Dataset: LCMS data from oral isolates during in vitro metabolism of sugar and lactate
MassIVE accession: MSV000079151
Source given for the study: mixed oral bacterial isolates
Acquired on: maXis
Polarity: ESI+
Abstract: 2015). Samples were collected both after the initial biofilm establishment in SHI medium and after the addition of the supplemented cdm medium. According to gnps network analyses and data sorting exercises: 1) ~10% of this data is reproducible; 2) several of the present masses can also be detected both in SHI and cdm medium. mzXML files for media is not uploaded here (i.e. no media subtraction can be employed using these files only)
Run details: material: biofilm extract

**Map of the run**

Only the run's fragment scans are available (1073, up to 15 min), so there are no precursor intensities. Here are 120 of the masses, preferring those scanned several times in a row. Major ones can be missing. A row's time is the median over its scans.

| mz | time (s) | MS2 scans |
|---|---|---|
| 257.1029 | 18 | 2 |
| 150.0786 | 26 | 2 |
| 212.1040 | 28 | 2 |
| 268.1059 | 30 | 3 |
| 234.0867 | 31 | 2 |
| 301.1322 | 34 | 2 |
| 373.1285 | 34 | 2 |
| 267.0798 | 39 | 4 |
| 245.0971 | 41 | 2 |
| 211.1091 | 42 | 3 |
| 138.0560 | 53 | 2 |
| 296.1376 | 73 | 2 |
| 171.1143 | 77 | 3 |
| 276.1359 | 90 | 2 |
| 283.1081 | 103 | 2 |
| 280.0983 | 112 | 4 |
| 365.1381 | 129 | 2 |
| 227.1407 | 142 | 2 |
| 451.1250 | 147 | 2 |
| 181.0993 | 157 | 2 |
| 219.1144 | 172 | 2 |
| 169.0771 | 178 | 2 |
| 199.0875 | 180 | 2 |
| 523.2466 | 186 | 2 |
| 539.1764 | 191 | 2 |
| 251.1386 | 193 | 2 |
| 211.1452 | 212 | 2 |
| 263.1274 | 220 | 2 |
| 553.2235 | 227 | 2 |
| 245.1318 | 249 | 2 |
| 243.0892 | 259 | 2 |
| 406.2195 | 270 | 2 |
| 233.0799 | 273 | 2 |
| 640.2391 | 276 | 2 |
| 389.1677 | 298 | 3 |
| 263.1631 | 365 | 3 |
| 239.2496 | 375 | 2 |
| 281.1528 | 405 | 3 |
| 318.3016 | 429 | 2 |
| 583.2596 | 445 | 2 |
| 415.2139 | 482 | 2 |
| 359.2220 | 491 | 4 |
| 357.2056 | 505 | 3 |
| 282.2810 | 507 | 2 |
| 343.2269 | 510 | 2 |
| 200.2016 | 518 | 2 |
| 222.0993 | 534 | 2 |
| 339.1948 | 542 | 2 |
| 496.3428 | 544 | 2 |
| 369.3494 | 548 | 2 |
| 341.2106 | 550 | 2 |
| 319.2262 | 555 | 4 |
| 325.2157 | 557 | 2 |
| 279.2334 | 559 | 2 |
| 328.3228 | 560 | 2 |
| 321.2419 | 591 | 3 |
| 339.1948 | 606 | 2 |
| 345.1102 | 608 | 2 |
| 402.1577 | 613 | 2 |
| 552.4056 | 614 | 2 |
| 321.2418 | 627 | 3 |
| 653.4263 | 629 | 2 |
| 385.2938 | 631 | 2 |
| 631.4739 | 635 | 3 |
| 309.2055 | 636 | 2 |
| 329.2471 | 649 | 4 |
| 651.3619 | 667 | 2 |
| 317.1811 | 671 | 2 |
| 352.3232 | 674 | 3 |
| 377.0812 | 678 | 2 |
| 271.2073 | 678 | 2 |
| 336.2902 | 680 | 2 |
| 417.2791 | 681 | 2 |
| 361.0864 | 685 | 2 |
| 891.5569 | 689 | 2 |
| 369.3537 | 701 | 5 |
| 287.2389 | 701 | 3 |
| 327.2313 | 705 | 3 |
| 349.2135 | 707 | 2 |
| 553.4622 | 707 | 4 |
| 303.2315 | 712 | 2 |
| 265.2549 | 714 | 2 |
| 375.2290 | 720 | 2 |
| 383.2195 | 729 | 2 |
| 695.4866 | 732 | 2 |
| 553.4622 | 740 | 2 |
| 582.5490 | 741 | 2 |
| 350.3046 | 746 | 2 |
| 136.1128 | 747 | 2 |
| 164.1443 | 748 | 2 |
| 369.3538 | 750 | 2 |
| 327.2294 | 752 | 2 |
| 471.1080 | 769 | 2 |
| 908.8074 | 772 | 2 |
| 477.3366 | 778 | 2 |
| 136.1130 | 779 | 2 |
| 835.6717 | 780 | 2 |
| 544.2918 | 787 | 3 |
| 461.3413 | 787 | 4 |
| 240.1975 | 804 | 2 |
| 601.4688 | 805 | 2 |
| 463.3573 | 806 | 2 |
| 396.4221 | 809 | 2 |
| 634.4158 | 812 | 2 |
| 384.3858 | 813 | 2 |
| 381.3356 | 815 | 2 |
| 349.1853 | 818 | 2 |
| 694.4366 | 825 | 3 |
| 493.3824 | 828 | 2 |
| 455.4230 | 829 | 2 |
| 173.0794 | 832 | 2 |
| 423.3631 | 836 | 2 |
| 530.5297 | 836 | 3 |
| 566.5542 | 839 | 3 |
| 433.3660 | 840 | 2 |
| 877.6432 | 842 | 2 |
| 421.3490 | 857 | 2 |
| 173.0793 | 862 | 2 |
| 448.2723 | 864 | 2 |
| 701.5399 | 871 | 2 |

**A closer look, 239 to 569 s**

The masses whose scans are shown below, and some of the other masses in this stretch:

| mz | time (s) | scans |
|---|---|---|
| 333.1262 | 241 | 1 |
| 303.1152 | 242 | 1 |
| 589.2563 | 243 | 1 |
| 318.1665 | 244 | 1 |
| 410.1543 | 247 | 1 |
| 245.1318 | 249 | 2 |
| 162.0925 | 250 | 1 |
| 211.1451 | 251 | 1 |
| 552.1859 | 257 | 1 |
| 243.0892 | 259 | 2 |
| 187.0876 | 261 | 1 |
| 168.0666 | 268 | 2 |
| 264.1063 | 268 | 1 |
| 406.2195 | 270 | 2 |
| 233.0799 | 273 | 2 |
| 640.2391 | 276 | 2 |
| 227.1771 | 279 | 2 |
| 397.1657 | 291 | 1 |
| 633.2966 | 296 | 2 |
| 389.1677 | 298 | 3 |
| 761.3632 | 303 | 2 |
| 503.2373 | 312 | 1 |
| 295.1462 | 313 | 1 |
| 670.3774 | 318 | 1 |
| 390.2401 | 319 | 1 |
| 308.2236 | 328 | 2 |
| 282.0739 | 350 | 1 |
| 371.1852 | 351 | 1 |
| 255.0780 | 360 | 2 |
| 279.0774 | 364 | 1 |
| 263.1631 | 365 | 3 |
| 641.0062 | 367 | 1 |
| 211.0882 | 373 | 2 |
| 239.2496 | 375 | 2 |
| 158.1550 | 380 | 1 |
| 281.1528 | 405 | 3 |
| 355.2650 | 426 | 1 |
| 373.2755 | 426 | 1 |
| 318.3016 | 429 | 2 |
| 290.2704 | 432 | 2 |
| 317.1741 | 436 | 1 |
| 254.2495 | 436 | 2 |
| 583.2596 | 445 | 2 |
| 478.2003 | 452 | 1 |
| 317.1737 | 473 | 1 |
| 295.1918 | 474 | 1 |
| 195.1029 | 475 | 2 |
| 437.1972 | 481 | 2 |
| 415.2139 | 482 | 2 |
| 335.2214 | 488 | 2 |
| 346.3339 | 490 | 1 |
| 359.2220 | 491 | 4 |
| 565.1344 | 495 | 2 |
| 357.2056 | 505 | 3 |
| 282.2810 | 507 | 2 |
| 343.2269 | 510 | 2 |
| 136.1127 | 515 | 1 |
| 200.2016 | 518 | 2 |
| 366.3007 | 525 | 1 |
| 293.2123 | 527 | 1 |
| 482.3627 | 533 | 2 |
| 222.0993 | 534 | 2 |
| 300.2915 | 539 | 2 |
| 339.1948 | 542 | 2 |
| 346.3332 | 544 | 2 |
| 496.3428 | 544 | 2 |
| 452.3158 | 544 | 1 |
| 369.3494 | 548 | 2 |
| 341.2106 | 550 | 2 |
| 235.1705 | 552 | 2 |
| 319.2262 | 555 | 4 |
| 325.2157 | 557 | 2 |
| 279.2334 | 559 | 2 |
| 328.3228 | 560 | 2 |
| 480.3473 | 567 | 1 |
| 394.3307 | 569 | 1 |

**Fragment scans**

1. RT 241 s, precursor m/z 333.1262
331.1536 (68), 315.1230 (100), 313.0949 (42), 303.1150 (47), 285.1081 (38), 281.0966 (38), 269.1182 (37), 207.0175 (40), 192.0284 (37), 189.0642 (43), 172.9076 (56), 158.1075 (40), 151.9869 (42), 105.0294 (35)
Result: Best ion formula, uncertain: C18H18N2NaO3+. This ion alone may not settle the call.

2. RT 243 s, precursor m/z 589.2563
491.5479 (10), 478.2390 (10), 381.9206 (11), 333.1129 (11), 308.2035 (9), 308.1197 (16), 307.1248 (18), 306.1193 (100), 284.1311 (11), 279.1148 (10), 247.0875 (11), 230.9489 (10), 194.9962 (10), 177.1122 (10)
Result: Best ion formula, uncertain: C32H34N6NaO4+. This ion alone may not settle the call.
Peak assignments: 247.0875 C16H11N2O+ | 284.1311 C9H19N5NaO4+

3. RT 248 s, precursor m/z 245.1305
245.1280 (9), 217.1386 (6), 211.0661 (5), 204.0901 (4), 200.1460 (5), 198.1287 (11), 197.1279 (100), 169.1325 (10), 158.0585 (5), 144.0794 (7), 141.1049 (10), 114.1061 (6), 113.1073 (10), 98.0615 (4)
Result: Best ion formula, uncertain: C14H17N2O2+. This scan alone may not settle the call.

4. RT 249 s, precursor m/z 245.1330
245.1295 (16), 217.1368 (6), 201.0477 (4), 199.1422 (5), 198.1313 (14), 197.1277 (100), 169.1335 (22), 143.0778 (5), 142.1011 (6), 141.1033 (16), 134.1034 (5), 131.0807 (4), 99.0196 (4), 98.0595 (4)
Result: C11H21N2O2S+ fits the precursor's mass; [M+H]+ of C11H20N2O2S. Structure not assigned.
Peak assignments: 99.0196 C3H3N2O2+ (loss of C8H18S) | 131.0807 C5H11N2O2+ (loss of C6H10S) | 141.1033 C7H13N2O+ (loss of C4H8OS) | 169.1335 C9H17N2O+ (loss of C2H4OS) | 197.1277 C10H17N2O2+ (loss of CH4S) | 199.1422 C10H19N2O2+ (loss of CH2S) | 217.1368 C10H21N2OS+ (loss of CO) | 245.1295 precursor

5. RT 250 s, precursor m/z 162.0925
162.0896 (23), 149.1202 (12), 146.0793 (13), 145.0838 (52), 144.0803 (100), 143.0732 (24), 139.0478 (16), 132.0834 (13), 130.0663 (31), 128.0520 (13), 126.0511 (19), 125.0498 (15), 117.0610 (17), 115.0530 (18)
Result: C10H12NO+; most likely C10H11NO as [M+H]+. No structure assigned.
Possible structures for C10H11NO [M+H]+ (probability): 0.10 Indole-3-ethanol, OCCc1c[nH]c2ccccc12 | 0.90 other
Peak assignments: 115.0530 C9H7+ (loss of CH5NO) | 130.0663 C9H8N+ (loss of CH4O) | 144.0803 C10H10N+ (loss of H2O) | 162.0896 precursor

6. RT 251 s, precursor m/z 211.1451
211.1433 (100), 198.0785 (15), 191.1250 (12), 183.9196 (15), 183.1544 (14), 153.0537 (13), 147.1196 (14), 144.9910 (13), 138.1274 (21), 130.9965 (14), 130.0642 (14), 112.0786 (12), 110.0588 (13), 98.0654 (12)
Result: Best ion formula, uncertain: C11H19N2O2+. Much of the strong signal is not assigned to this ion.

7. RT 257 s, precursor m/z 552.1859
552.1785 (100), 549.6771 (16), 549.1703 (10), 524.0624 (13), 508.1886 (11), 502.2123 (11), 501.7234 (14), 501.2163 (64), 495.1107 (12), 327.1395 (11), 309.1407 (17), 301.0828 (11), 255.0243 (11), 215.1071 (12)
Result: Mass differences fit CO2 to 508.1886.

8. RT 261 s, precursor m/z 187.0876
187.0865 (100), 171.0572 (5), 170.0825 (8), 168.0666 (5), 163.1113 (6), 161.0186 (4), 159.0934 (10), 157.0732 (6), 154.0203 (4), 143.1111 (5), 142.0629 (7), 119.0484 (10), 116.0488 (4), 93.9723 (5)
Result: Best ion formula, uncertain: C11H11N2O+.

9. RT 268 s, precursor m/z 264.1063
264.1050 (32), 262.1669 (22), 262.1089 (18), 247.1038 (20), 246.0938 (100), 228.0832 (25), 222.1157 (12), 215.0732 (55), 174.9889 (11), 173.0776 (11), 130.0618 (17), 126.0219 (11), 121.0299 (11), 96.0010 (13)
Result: Mass differences fit H2O to 246.0938, 2 H2O to 228.0832.

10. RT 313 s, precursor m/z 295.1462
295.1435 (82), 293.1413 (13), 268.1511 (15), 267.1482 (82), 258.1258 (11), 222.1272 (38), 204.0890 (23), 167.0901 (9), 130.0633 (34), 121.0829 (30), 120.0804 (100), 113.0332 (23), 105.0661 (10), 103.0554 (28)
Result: Best ion formula, uncertain: C18H19N2O2+.
Peak assignments: 103.0554 C8H7+ (loss of C10H12N2O2) | 105.0661 C3H9N2O2+ (loss of C15H10) | 113.0332 C4H5N2O2+ (loss of C14H14) | 120.0804 C8H10N+ (loss of C10H9NO2) | 130.0633 C9H8N+ (loss of C9H11NO2) | 222.1272 C16H16N+ (loss of C2H3NO2) | 267.1482 C17H19N2O+ (loss of CO)

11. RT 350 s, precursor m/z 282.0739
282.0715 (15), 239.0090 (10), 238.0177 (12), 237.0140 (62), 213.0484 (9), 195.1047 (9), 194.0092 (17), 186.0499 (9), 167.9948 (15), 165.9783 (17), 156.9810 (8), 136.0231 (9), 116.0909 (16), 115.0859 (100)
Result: Candidate ion formulas, none certain: C11H12N3O6+ 0.28. Mass differences fit C2H7N to 237.0140. Low-mass fragments fit 115.0859 C5H11N2O+.

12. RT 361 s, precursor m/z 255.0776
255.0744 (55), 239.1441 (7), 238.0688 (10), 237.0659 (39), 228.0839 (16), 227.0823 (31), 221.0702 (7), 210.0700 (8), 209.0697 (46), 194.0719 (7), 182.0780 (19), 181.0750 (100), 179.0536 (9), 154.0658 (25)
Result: C14H11N2O3+; most likely C14H10N2O3 as [M+H]+. No structure assigned.
Possible structures for C14H10N2O3 [M+H]+ (probability): 0.09 9H-Pyrido(3,4-b)indole-3-carboxylic acid, 1-acetyl-, CC(=O)c1nc(C(=O)O)cc2c1[nH]c1ccccc12 | 0.08 O=C(O)c1cc2c([nH]c3ccccc32)c(C=CO)n1 (in silico) | 0.83 other
Peak assignments: 154.0658 C11H8N+ (loss of C3H3NO3) | 181.0750 C12H9N2+ (loss of C2H2O3) | 209.0697 C13H9N2O+ (loss of CH2O2) | 227.0823 C13H11N2O2+ (loss of CO) | 237.0659 C14H9N2O2+ (loss of H2O) | 255.0744 precursor

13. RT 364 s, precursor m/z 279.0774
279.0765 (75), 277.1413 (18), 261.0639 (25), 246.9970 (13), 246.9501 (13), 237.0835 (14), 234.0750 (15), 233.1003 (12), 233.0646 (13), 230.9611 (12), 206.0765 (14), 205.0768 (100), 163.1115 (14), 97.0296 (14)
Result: Best ion formula, uncertain: C16H11N2O3+.

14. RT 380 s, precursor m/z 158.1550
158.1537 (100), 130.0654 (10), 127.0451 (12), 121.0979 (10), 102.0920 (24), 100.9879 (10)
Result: C9H20NO+; most likely C9H19NO as [M+H]+. No structure assigned.

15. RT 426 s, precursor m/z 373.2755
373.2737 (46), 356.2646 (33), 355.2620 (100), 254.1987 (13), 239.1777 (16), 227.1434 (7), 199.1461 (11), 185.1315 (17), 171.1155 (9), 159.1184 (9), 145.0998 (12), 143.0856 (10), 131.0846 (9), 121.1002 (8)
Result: [M+H-2H2O]+ of C24H40O5: cholic acid, CC(CCC(=O)O)C1CCC2C3C(O)CC4CC(O)CCC4(C)C3CC(O)C12C, or an isomer much like it.
Possible structures for C24H40O5 [M+H-2H2O]+ (probability): 0.44 cholic acid, CC(CCC(=O)O)C1CCC2C3C(O)CC4CC(O)CCC4(C)C3CC(O)C12C | 0.04 CC(CCC(=O)O)C1CC2C3C(O)CC4CC(O)CCC4(C)C3CC(O)C2(C)C1 | 0.03 CC(CCC(=O)O)C1CCC2C3C(O)CC4CC(O)CCC4(C)C3C(O)CC12C | 0.03 avicholic acid, CC(CCC(=O)O)C1C(O)CC2C3C(O)CC4CC(O)CCC4(C)C3CCC21C | 0.46 other
Peak assignments: 121.1002 C9H13+ | 131.0846 C10H11+ | 143.0856 C11H11+ | 145.0998 C11H13+ | 171.1155 C13H15+ | 185.1315 C14H17+ (loss of C10H20O3) | 199.1461 C15H19+ (loss of C9H18O3) | 227.1434 C16H19O+ (loss of C8H18O2) | 239.1777 C18H23+ (loss of C6H14O3) | 355.2620 C24H35O2+ (loss of H2O) | 373.2737 precursor

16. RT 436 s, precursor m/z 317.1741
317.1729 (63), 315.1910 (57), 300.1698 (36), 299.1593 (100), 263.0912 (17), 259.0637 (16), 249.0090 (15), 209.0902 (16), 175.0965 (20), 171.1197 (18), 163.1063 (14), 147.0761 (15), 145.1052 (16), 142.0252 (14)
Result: Mass differences fit H2O to 299.1593.

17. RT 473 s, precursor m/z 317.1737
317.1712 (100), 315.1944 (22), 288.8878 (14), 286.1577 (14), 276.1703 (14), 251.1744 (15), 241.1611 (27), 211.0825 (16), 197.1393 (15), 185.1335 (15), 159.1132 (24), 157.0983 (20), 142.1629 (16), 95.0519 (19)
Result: Ion formula C17H26NaO4+; adduct and structure open. This ion alone may not settle the call. Much of the strong signal is not assigned to this ion.

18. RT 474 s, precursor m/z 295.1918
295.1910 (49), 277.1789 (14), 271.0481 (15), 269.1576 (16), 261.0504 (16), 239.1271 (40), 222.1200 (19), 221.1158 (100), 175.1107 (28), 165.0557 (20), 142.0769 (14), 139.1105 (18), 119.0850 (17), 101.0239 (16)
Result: C17H27O4+; most likely C17H26O4 as [M+H]+. No structure assigned.
Peak assignments: 101.0239 C4H5O3+ (loss of C13H22O) | 119.0850 C9H11+ (loss of C8H16O4) | 139.1105 C9H15O+ (loss of C8H12O3) | 165.0557 C9H9O3+ (loss of C8H18O) | 175.1107 C12H15O+ (loss of C5H12O3) | 221.1158 C13H17O3+ (loss of C4H10O) | 239.1271 C13H19O4+ (loss of C4H8) | 277.1789 C17H25O3+ (loss of H2O) | 295.1910 precursor

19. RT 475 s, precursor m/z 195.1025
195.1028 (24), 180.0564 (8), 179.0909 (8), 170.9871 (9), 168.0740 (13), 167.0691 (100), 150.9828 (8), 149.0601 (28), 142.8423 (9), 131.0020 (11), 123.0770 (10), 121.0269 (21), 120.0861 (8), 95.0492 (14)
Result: C11H15O3+; most likely C11H14O3 as [M+H]+. No structure assigned.
Possible structures for C11H14O3 [M+H]+ (probability): 0.25 Butyl paraben, CCCCOC(=O)c1ccc(O)cc1 | 0.17 Ethyl 4-ethoxybenzoate, CCOC(=O)c1ccc(OCC)cc1 | 0.58 other
Peak assignments: 95.0492 C6H7O+ (loss of C5H8O2) | 121.0269 C7H5O2+ (loss of C4H10O) | 149.0601 C9H9O2+ (loss of C2H6O) | 167.0691 C9H11O3+ (loss of C2H4) | 195.1028 precursor

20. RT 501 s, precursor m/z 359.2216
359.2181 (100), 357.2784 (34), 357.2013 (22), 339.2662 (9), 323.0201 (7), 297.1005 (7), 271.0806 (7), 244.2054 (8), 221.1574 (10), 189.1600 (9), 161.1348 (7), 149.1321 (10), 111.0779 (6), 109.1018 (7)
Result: Best ion formula, uncertain: C20H32NaO4+. This scan alone may not settle the call.

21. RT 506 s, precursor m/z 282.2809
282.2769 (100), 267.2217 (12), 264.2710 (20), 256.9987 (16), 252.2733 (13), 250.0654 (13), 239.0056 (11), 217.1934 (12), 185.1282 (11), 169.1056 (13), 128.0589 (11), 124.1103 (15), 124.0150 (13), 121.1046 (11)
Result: Best ion formula, uncertain: C18H36NO+. Much of the strong signal is not assigned to this ion.

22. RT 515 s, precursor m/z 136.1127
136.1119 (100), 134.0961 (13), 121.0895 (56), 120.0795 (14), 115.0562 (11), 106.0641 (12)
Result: Ion formula C9H14N+; adduct and structure open.
Peak assignments: 106.0641 C7H8N+ (loss of C2H6) | 120.0795 C8H10N+ (loss of CH4) | 136.1119 precursor

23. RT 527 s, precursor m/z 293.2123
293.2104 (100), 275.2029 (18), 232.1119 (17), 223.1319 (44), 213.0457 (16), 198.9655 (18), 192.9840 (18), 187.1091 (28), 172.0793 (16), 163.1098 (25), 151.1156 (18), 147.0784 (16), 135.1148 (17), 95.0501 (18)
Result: Best ion formula, uncertain: C18H29O3+. Much of the strong signal is not assigned to this ion.

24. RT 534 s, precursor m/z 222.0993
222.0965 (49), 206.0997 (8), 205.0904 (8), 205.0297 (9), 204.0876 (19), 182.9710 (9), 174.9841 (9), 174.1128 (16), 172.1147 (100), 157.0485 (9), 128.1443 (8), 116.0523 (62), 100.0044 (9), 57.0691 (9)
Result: Best ion formula, uncertain: C9H20NOS2+. This scan alone may not settle the call.
Possible structures for C9H19NOS2 [M+H]+ (probability): 0.34 hydroxy N,N-dibutylcarbamodithioate, CCCCN(CCCC)C(=S)SO | 0.66 other
Peak assignments: 57.0691 C4H9+ (loss of C5H11NOS2) | 116.0523 C5H10NS+ (loss of C4H10OS) | 128.1443 C8H18N+ (loss of CH2OS2) | 172.1147 C9H18NS+ (loss of H2OS) | 204.0876 C9H18NS2+ (loss of H2O) | 222.0965 precursor

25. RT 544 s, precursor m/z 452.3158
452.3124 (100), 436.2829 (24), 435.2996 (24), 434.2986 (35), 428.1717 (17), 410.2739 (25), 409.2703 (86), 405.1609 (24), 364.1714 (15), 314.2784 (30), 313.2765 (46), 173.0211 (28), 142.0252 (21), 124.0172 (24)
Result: Candidate ion formulas, none certain: C22H47NO6P+ 0.17.

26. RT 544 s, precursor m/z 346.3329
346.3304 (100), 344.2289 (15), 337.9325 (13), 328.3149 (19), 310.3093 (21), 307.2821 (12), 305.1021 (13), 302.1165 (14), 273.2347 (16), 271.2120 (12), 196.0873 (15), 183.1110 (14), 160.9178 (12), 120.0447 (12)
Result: Best ion formula, uncertain: C20H44NO3+. Much of the strong signal is not assigned to this ion.

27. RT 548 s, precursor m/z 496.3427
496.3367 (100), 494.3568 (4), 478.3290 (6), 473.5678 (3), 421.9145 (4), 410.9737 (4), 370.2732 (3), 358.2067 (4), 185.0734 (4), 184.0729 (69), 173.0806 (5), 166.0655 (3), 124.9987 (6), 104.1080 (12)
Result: [M+H]+ of LPC 16:0, C24H50NO7P (rule-based lipid annotation). Branching and the place of the chain on the backbone are not determined.
Peak assignments: 104.1080 C5H14NO+ | 124.9987 C2H6O4P+ | 166.0655 C12H8N+ | 173.0806 C8H13O4+ | 184.0729 C5H15NO4P+ | 370.2732 C17H41NO5P+ (loss of C7H10O2) | 478.3290 C24H49NO6P+ (loss of H2O) | 496.3367 precursor

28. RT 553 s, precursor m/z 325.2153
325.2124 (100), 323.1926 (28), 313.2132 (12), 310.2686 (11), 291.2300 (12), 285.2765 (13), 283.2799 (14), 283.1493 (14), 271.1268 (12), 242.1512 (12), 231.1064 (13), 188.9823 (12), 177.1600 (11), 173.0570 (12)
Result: Best ion formula, uncertain: C20H30NaO2+. This ion alone may not settle the call. Much of the strong signal is not assigned to this ion.

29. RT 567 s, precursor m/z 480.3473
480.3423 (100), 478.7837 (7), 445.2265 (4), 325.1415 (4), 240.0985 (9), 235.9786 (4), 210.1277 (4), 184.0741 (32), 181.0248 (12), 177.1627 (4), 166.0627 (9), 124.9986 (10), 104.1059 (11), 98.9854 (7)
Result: C24H51NO6P+; most likely C24H50NO6P as [M+H]+. No structure assigned. Likely class: Glycerophospholipids.
Peak assignments: 98.9854 H4O4P+ | 104.1059 C5H14NO+ | 124.9986 C2H6O4P+ | 166.0627 C5H13NO3P+ | 177.1627 C13H21+ | 181.0248 C5H10O5P+ | 210.1277 C15H16N+ | 240.0985 C8H19NO5P+ | 480.3423 precursor

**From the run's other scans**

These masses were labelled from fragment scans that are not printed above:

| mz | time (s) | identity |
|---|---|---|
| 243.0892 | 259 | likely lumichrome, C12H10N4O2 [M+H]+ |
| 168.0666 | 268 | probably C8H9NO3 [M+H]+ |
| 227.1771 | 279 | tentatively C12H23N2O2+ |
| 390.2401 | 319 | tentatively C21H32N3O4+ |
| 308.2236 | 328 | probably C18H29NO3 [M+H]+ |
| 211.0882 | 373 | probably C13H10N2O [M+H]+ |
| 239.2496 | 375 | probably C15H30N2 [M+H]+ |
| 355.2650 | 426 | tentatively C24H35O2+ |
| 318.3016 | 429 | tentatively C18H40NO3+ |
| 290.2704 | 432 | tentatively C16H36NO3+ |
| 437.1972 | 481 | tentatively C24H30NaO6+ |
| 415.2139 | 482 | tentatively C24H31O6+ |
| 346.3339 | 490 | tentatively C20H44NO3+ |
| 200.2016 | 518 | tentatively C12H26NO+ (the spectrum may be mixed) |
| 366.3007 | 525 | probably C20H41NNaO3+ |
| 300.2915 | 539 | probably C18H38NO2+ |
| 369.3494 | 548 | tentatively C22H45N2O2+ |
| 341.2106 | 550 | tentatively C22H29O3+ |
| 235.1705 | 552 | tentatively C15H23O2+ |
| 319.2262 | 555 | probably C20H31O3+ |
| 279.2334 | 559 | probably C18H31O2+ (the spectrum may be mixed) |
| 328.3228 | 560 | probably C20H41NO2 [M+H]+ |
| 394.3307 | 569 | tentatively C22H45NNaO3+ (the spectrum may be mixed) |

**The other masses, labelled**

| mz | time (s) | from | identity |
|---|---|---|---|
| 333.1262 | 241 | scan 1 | tentatively C18H18N2NaO3+ |
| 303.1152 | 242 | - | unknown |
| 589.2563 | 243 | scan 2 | tentatively C32H34N6NaO4+ |
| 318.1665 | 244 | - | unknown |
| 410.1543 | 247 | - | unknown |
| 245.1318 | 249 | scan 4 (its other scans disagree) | probably C11H20N2O2S [M+H]+ |
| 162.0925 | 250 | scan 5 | probably C10H11NO [M+H]+ |
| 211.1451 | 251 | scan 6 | tentatively C11H19N2O2+ (the spectrum may be mixed) |
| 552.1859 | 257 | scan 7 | unknown |
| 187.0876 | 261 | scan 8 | tentatively C11H11N2O+ |
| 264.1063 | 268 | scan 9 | unknown |
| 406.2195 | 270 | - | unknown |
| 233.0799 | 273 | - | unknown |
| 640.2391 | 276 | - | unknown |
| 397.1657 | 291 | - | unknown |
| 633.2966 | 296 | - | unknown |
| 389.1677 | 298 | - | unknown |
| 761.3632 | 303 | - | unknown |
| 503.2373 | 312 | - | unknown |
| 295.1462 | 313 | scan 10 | tentatively C18H19N2O2+ |
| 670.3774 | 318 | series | probably a PEG-type polymer or detergent, in a series with steps of C2H4O |
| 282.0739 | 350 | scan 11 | unknown |
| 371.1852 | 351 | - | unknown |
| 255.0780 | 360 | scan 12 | probably C14H10N2O3 [M+H]+ |
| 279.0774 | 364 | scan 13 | tentatively C16H11N2O3+ |
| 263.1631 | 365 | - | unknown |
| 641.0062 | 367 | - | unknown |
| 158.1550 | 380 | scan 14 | probably C9H19NO [M+H]+ |
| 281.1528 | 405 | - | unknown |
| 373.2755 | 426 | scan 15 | cholic acid or an isomer, C24H40O5 [M+H-2H2O]+ |
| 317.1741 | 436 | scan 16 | unknown |
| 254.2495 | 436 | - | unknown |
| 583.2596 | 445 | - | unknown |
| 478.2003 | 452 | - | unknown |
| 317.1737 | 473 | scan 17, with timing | probably [M+Na]+ of the molecule that gives 295.1918 (C17H26O4) |
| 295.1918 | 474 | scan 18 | probably C17H26O4 [M+H]+ |
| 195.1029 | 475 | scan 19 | probably C11H14O3 [M+H]+ |
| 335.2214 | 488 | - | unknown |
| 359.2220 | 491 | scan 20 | tentatively C20H32NaO4+ |
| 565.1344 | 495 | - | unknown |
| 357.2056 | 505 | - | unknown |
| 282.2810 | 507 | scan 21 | tentatively C18H36NO+ (the spectrum may be mixed) |
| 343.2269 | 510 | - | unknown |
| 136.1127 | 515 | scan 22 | C9H14N+ |
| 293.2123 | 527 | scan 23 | tentatively C18H29O3+ (the spectrum may be mixed) |
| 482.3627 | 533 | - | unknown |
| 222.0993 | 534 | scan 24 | tentatively C9H20NOS2+ |
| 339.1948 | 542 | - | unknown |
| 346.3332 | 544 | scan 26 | tentatively C20H44NO3+ (the spectrum may be mixed) |
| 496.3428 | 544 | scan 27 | LPC 16:0, C24H50NO7P [M+H]+ |
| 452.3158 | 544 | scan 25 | unknown |
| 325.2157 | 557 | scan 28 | tentatively C20H30NaO2+ (the spectrum may be mixed) |
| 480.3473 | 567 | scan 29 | probably C24H50NO6P [M+H]+ |

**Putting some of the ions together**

- At 474 s, 2 masses probably come from one molecule, C17H26O4: 295.1918 [M+H]+ and 317.1737 [M+Na]+.